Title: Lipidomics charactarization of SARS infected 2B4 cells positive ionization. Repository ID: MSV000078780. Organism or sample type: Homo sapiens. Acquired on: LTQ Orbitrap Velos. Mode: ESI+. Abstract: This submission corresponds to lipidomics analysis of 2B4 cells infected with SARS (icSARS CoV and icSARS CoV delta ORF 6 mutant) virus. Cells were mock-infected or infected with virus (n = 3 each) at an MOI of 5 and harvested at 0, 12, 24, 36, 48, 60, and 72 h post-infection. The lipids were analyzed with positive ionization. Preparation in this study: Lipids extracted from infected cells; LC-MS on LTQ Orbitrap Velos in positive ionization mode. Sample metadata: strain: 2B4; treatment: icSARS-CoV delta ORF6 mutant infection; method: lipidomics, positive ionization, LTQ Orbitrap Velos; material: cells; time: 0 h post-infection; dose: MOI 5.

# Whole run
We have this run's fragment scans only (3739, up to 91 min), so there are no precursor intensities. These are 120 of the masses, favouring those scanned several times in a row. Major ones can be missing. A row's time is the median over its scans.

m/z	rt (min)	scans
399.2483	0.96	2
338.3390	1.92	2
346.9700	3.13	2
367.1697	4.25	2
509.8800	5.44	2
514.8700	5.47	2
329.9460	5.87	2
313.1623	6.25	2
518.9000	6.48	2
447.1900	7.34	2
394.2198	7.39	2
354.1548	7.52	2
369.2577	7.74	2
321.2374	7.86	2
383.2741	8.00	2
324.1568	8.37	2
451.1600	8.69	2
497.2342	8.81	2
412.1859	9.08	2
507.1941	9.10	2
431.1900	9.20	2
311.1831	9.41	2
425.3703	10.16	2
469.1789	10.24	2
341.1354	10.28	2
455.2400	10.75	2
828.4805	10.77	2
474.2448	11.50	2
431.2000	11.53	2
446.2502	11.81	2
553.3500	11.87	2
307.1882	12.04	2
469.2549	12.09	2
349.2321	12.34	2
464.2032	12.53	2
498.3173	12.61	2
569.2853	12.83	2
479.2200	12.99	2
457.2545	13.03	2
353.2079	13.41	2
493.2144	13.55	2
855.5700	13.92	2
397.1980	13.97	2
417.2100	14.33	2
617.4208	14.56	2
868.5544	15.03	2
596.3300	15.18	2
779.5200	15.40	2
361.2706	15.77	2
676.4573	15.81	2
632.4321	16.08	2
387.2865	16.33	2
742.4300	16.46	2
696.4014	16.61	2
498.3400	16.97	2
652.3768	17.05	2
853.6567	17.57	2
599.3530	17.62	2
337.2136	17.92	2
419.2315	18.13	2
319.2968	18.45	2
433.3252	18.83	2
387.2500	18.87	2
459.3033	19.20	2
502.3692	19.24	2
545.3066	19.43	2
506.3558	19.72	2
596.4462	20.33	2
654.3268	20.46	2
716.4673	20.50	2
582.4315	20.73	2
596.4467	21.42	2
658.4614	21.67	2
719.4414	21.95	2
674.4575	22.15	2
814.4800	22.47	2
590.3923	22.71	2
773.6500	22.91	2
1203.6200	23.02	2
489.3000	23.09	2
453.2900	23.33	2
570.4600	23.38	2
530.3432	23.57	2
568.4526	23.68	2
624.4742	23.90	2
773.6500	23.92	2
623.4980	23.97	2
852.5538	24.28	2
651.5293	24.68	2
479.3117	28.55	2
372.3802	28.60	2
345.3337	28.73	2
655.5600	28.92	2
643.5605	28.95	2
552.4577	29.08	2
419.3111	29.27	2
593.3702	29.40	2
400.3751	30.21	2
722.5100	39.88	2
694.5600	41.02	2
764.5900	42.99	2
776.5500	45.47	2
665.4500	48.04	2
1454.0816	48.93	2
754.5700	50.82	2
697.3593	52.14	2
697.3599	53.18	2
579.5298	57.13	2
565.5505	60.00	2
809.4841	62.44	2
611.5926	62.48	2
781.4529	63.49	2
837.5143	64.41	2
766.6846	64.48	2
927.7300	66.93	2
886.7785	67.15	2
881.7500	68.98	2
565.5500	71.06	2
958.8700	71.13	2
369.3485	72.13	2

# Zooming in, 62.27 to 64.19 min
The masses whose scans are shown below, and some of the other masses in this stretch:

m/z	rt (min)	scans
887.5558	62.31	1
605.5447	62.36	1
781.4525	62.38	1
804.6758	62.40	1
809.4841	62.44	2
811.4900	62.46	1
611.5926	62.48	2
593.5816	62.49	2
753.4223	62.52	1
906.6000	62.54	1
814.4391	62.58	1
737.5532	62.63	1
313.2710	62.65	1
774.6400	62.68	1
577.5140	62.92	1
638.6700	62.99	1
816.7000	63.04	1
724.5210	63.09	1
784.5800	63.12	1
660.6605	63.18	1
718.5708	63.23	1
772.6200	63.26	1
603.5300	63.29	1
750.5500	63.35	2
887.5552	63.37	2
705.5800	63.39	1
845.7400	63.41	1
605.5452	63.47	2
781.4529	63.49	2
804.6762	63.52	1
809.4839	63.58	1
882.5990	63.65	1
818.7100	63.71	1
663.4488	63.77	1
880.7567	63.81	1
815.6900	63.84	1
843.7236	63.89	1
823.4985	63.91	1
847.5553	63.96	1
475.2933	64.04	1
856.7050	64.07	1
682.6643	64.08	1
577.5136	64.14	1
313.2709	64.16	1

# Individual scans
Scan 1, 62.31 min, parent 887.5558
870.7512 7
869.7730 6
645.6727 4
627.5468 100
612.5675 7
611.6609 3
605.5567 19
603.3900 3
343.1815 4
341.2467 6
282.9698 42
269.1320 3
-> The ion is C45H85NaO13P+. This scan alone may not settle the call.

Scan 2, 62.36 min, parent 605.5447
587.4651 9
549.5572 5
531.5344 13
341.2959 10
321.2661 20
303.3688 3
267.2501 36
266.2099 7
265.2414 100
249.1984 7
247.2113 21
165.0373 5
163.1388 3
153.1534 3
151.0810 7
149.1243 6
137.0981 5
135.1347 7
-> The ion is C39H73O4+. This scan alone may not settle the call.

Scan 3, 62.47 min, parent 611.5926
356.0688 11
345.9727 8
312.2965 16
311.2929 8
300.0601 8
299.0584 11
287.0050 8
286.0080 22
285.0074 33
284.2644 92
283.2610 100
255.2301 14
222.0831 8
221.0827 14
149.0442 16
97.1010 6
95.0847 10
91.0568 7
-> Ion formula probably C39H79O4+. This scan alone may not settle the call. Much of the strong signal is not assigned to this ion.

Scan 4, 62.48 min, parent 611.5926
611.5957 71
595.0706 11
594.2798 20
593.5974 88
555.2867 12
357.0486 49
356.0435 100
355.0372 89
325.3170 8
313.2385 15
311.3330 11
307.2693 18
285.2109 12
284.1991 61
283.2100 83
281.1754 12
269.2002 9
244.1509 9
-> Ion formula probably C39H79O4+. This scan alone may not settle the call. Much of the strong signal is not assigned to this ion.

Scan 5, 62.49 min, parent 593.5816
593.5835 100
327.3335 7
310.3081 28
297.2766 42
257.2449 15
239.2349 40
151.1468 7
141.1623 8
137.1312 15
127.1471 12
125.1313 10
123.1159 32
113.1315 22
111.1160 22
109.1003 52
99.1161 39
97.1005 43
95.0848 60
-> Ion formula probably C39H77O3+. Another ion of the same compound would help confirm this. Estimated probability 0.60.
Annotated peaks:
  95.0848 C7H11+
  97.1005 C7H13+
  99.1161 C7H15+
  109.1003 C8H13+
  111.1160 C8H15+
  113.1315 C8H17+
  123.1159 C9H15+
  125.1313 C9H17+
  127.1471 C9H19+
  137.1312 C10H17+
  141.1623 C10H21+
  151.1468 C11H19+
  239.2349 C16H31O+
  257.2449 C16H33O2+
  297.2766 C19H37O2+
  593.5835 C39H77O3+ (precursor)

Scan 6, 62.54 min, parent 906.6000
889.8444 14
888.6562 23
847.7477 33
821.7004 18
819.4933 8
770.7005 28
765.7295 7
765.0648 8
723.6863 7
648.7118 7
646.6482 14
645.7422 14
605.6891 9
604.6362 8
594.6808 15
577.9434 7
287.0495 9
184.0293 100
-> Ion formula probably C47H89NO13P+.

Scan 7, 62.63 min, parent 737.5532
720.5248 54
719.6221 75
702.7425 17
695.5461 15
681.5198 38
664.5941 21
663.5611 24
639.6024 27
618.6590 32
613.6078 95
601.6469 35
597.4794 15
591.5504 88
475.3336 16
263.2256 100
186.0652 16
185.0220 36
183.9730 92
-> Ion formula probably C42H78N2O6P+. This scan alone may not settle the call.

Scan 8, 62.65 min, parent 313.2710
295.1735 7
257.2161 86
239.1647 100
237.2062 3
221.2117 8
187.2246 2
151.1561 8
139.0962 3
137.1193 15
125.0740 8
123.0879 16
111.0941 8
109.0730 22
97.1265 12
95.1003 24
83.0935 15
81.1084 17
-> The ion is C19H37O3+. This scan alone may not settle the call. Much of the strong signal is not assigned to this ion.

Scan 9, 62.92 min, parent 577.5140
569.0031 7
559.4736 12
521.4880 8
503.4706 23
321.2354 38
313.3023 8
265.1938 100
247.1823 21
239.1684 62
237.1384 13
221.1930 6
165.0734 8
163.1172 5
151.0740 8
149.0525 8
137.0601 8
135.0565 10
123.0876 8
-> Ion formula probably C37H69O4+. This scan alone may not settle the call.

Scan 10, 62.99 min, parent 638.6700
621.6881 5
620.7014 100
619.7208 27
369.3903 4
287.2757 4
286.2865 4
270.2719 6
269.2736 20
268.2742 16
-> Reads as inorganic or metal-containing ion. This scan alone may not settle the call. Estimated probability 0.78.

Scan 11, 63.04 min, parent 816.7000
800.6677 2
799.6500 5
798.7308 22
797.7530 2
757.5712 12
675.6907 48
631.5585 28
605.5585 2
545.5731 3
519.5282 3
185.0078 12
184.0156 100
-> Ion formula probably C51H94NO6+.

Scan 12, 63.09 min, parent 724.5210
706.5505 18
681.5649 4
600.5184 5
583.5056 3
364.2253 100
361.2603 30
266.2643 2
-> Ion formula probably C41H75NO7P+. Estimated probability 0.88. Class: Glycerophospholipids. This scan alone may not settle the call.
Annotated peaks:
  364.2253 C24H30NO2+

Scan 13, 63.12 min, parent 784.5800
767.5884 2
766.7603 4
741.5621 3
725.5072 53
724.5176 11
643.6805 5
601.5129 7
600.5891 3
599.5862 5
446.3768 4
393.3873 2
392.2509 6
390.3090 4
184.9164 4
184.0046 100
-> The ion is C44H83NO8P+.

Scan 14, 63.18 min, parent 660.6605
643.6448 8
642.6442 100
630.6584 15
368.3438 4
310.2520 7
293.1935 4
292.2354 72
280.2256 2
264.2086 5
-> Ion formula probably C44H86NO2+. This scan alone may not settle the call.

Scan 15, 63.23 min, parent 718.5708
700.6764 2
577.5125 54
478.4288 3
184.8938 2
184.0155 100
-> Ion formula probably C40H81NO7P+. This scan alone may not settle the call.

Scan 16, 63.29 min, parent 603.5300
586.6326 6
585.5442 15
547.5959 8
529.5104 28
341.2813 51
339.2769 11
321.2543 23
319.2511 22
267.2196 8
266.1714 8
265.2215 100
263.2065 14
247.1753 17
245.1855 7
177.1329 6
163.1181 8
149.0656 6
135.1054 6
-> The ion is C39H71O4+. This scan alone may not settle the call.

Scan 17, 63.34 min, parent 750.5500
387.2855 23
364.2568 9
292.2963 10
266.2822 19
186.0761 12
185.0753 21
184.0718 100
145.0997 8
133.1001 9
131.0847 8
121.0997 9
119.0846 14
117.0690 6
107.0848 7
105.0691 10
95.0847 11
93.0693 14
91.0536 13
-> Small ions: 145.0997 C11H13+, 133.1001 C10H13+, 131.0847 C10H11+, 121.0997 C9H13+, 119.0846 C9H11+, 117.0690 C9H9+, 107.0848 C8H11+, 105.0691 C8H9+, 95.0847 C7H11+, 93.0693 C7H9+, 91.0536 C7H7+. No formula scored well. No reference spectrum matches.

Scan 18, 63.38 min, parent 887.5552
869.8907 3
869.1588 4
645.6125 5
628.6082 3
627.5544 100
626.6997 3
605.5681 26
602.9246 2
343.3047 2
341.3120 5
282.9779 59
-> Ion formula probably C47H84O13P+. This scan alone may not settle the call.

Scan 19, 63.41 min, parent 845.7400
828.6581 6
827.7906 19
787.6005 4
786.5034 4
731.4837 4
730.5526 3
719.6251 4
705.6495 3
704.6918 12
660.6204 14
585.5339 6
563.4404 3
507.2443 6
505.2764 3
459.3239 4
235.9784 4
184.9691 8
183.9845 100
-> Ion formula probably C49H102N2O6P+. Much of the strong signal is not assigned to this ion.

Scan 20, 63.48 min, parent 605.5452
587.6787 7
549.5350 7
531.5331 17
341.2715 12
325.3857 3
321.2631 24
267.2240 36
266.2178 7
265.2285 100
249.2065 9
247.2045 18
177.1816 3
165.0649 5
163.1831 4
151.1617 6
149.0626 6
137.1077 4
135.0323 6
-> The ion is C39H73O4+. This scan alone may not settle the call.

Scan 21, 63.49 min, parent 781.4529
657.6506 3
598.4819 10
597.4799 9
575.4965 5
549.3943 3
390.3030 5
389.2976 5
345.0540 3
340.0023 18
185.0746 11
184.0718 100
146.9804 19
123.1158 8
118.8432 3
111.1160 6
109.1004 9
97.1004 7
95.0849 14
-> Small ions: 123.1158 C9H15+, 111.1160 C8H15+, 109.1004 C8H13+, 97.1004 C7H13+, 95.0849 C7H11+. No formula scored well. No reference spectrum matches.

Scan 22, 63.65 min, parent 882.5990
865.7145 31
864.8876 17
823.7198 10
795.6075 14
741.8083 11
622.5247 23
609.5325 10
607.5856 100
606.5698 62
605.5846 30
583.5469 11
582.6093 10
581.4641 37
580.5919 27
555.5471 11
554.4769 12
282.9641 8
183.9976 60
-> Ion formula probably C45H89NO13P+. Estimated probability 0.88. Class: Glycerophospholipids. Another ion of the same compound would help confirm this.
Annotated peaks:
  555.5471 C39H71O+
  581.4641 C35H66O4P+
  609.5325 C38H74O3P+
  795.6075 C43H88O10P+ loss of C2HNO3

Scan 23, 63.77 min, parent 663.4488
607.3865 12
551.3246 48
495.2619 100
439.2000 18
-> Putatively Tris(2,4-di-tert-butylphenyl)phosphate (C42H63O4P, [M+H]+): CC(C)(C)c1ccc(OP(=O)(Oc2ccc(C(C)(C)C)cc2C(C)(C)C)Oc2ccc(C(C)(C)C)cc2C(C)(C)C)c(C(C)(C)C)c1. Belongs to Organic acids and derivatives > Organic phosphoric acids and derivatives.
Annotated peaks:
  439.2000 C26H32O4P+
  495.2619 C30H40O4P+ loss of C12H24
  551.3246 C34H48O4P+ loss of C8H16
  607.3865 C38H56O4P+ loss of C4H8

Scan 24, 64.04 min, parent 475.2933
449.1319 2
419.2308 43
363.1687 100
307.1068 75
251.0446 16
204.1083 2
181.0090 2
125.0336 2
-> Likely formula C28H43O4P ([M+H]+, ion C28H44O4P+). Estimated probability 0.99. Class: Organic phosphoric acids and derivatives.
Annotated peaks:
  251.0446 C12H12O4P+
  307.1068 C16H20O4P+ loss of C12H24
  363.1687 C20H28O4P+ loss of C8H16
  419.2308 C24H36O4P+ loss of C4H8
Structure candidates for C28H43O4P [M+H]+, most likely first:
  bis(2,4-ditert-butylphenyl) hydrogen phosphate, CC(C)(C)c1ccc(OP(=O)(O)Oc2ccc(C(C)(C)C)cc2C(C)(C)C)c(C(C)(C)C)c1: 36%
  something else: 64%

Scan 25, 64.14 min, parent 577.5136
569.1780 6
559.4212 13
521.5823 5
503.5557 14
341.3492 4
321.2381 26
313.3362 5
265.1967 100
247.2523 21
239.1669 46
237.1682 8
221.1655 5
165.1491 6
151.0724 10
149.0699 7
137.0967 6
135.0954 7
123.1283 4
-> The ion is C37H69O4+. This scan alone may not settle the call.

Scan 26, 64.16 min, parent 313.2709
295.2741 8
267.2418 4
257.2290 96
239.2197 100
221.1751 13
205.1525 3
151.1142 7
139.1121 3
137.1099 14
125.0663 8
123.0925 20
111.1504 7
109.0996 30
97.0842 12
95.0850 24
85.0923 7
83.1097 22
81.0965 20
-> The ion is C19H37O3+. This scan alone may not settle the call. Much of the strong signal is not assigned to this ion.

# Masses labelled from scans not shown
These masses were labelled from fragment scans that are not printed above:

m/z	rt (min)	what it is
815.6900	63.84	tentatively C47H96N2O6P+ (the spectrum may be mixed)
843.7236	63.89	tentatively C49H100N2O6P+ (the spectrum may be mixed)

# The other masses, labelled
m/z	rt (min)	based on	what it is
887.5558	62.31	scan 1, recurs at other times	probably C45H85NaO13P+ (perhaps background, or a peak's tail)
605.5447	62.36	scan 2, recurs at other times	probably C39H73O4+ (perhaps background, or a peak's tail)
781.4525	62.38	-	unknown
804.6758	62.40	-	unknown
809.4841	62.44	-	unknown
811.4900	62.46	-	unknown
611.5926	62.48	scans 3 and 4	tentatively C39H79O4+ (the spectrum may be mixed)
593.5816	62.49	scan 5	tentatively C39H77O3+
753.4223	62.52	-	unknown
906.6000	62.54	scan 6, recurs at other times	tentatively C47H89NO13P+ (perhaps background, or a peak's tail)
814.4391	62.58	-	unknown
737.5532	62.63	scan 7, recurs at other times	tentatively C42H78N2O6P+ (perhaps background, or a peak's tail)
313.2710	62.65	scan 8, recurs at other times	probably C19H37O3+ (the spectrum may be mixed) (perhaps background, or a peak's tail)
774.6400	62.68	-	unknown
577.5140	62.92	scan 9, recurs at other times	tentatively C37H69O4+ (perhaps background, or a peak's tail)
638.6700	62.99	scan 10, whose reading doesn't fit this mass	unknown
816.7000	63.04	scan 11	tentatively C51H94NO6+
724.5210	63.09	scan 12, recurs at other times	tentatively C41H75NO7P+ (perhaps background, or a peak's tail)
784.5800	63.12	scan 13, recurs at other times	probably C44H83NO8P+ (perhaps background, or a peak's tail)
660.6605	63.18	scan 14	tentatively C44H86NO2+
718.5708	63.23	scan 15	tentatively C40H81NO7P+
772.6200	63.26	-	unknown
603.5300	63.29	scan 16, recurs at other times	probably C39H71O4+ (perhaps background, or a peak's tail)
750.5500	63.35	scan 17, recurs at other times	unknown (perhaps background, or a peak's tail)
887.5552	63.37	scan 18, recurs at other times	tentatively C47H84O13P+ (perhaps background, or a peak's tail)
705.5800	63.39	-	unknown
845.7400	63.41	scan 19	tentatively C49H102N2O6P+ (the spectrum may be mixed)
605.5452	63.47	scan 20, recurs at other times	probably C39H73O4+ (perhaps background, or a peak's tail)
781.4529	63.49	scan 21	unknown
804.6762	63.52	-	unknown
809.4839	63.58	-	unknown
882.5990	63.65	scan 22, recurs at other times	tentatively C45H89NO13P+ (perhaps background, or a peak's tail)
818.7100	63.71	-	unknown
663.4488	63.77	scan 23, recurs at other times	putatively Tris(2,4-di-tert-butylphenyl)phosphate, C42H63O4P [M+H]+, usually a lab contaminant (perhaps background, or a peak's tail)
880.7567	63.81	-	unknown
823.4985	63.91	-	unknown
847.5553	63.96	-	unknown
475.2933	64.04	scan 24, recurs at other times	probably C28H43O4P [M+H]+ (perhaps background, or a peak's tail)
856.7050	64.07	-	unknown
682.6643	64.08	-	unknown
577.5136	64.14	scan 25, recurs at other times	probably C37H69O4+ (perhaps background, or a peak's tail)
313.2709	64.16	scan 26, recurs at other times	probably C19H37O3+ (the spectrum may be mixed) (perhaps background, or a peak's tail)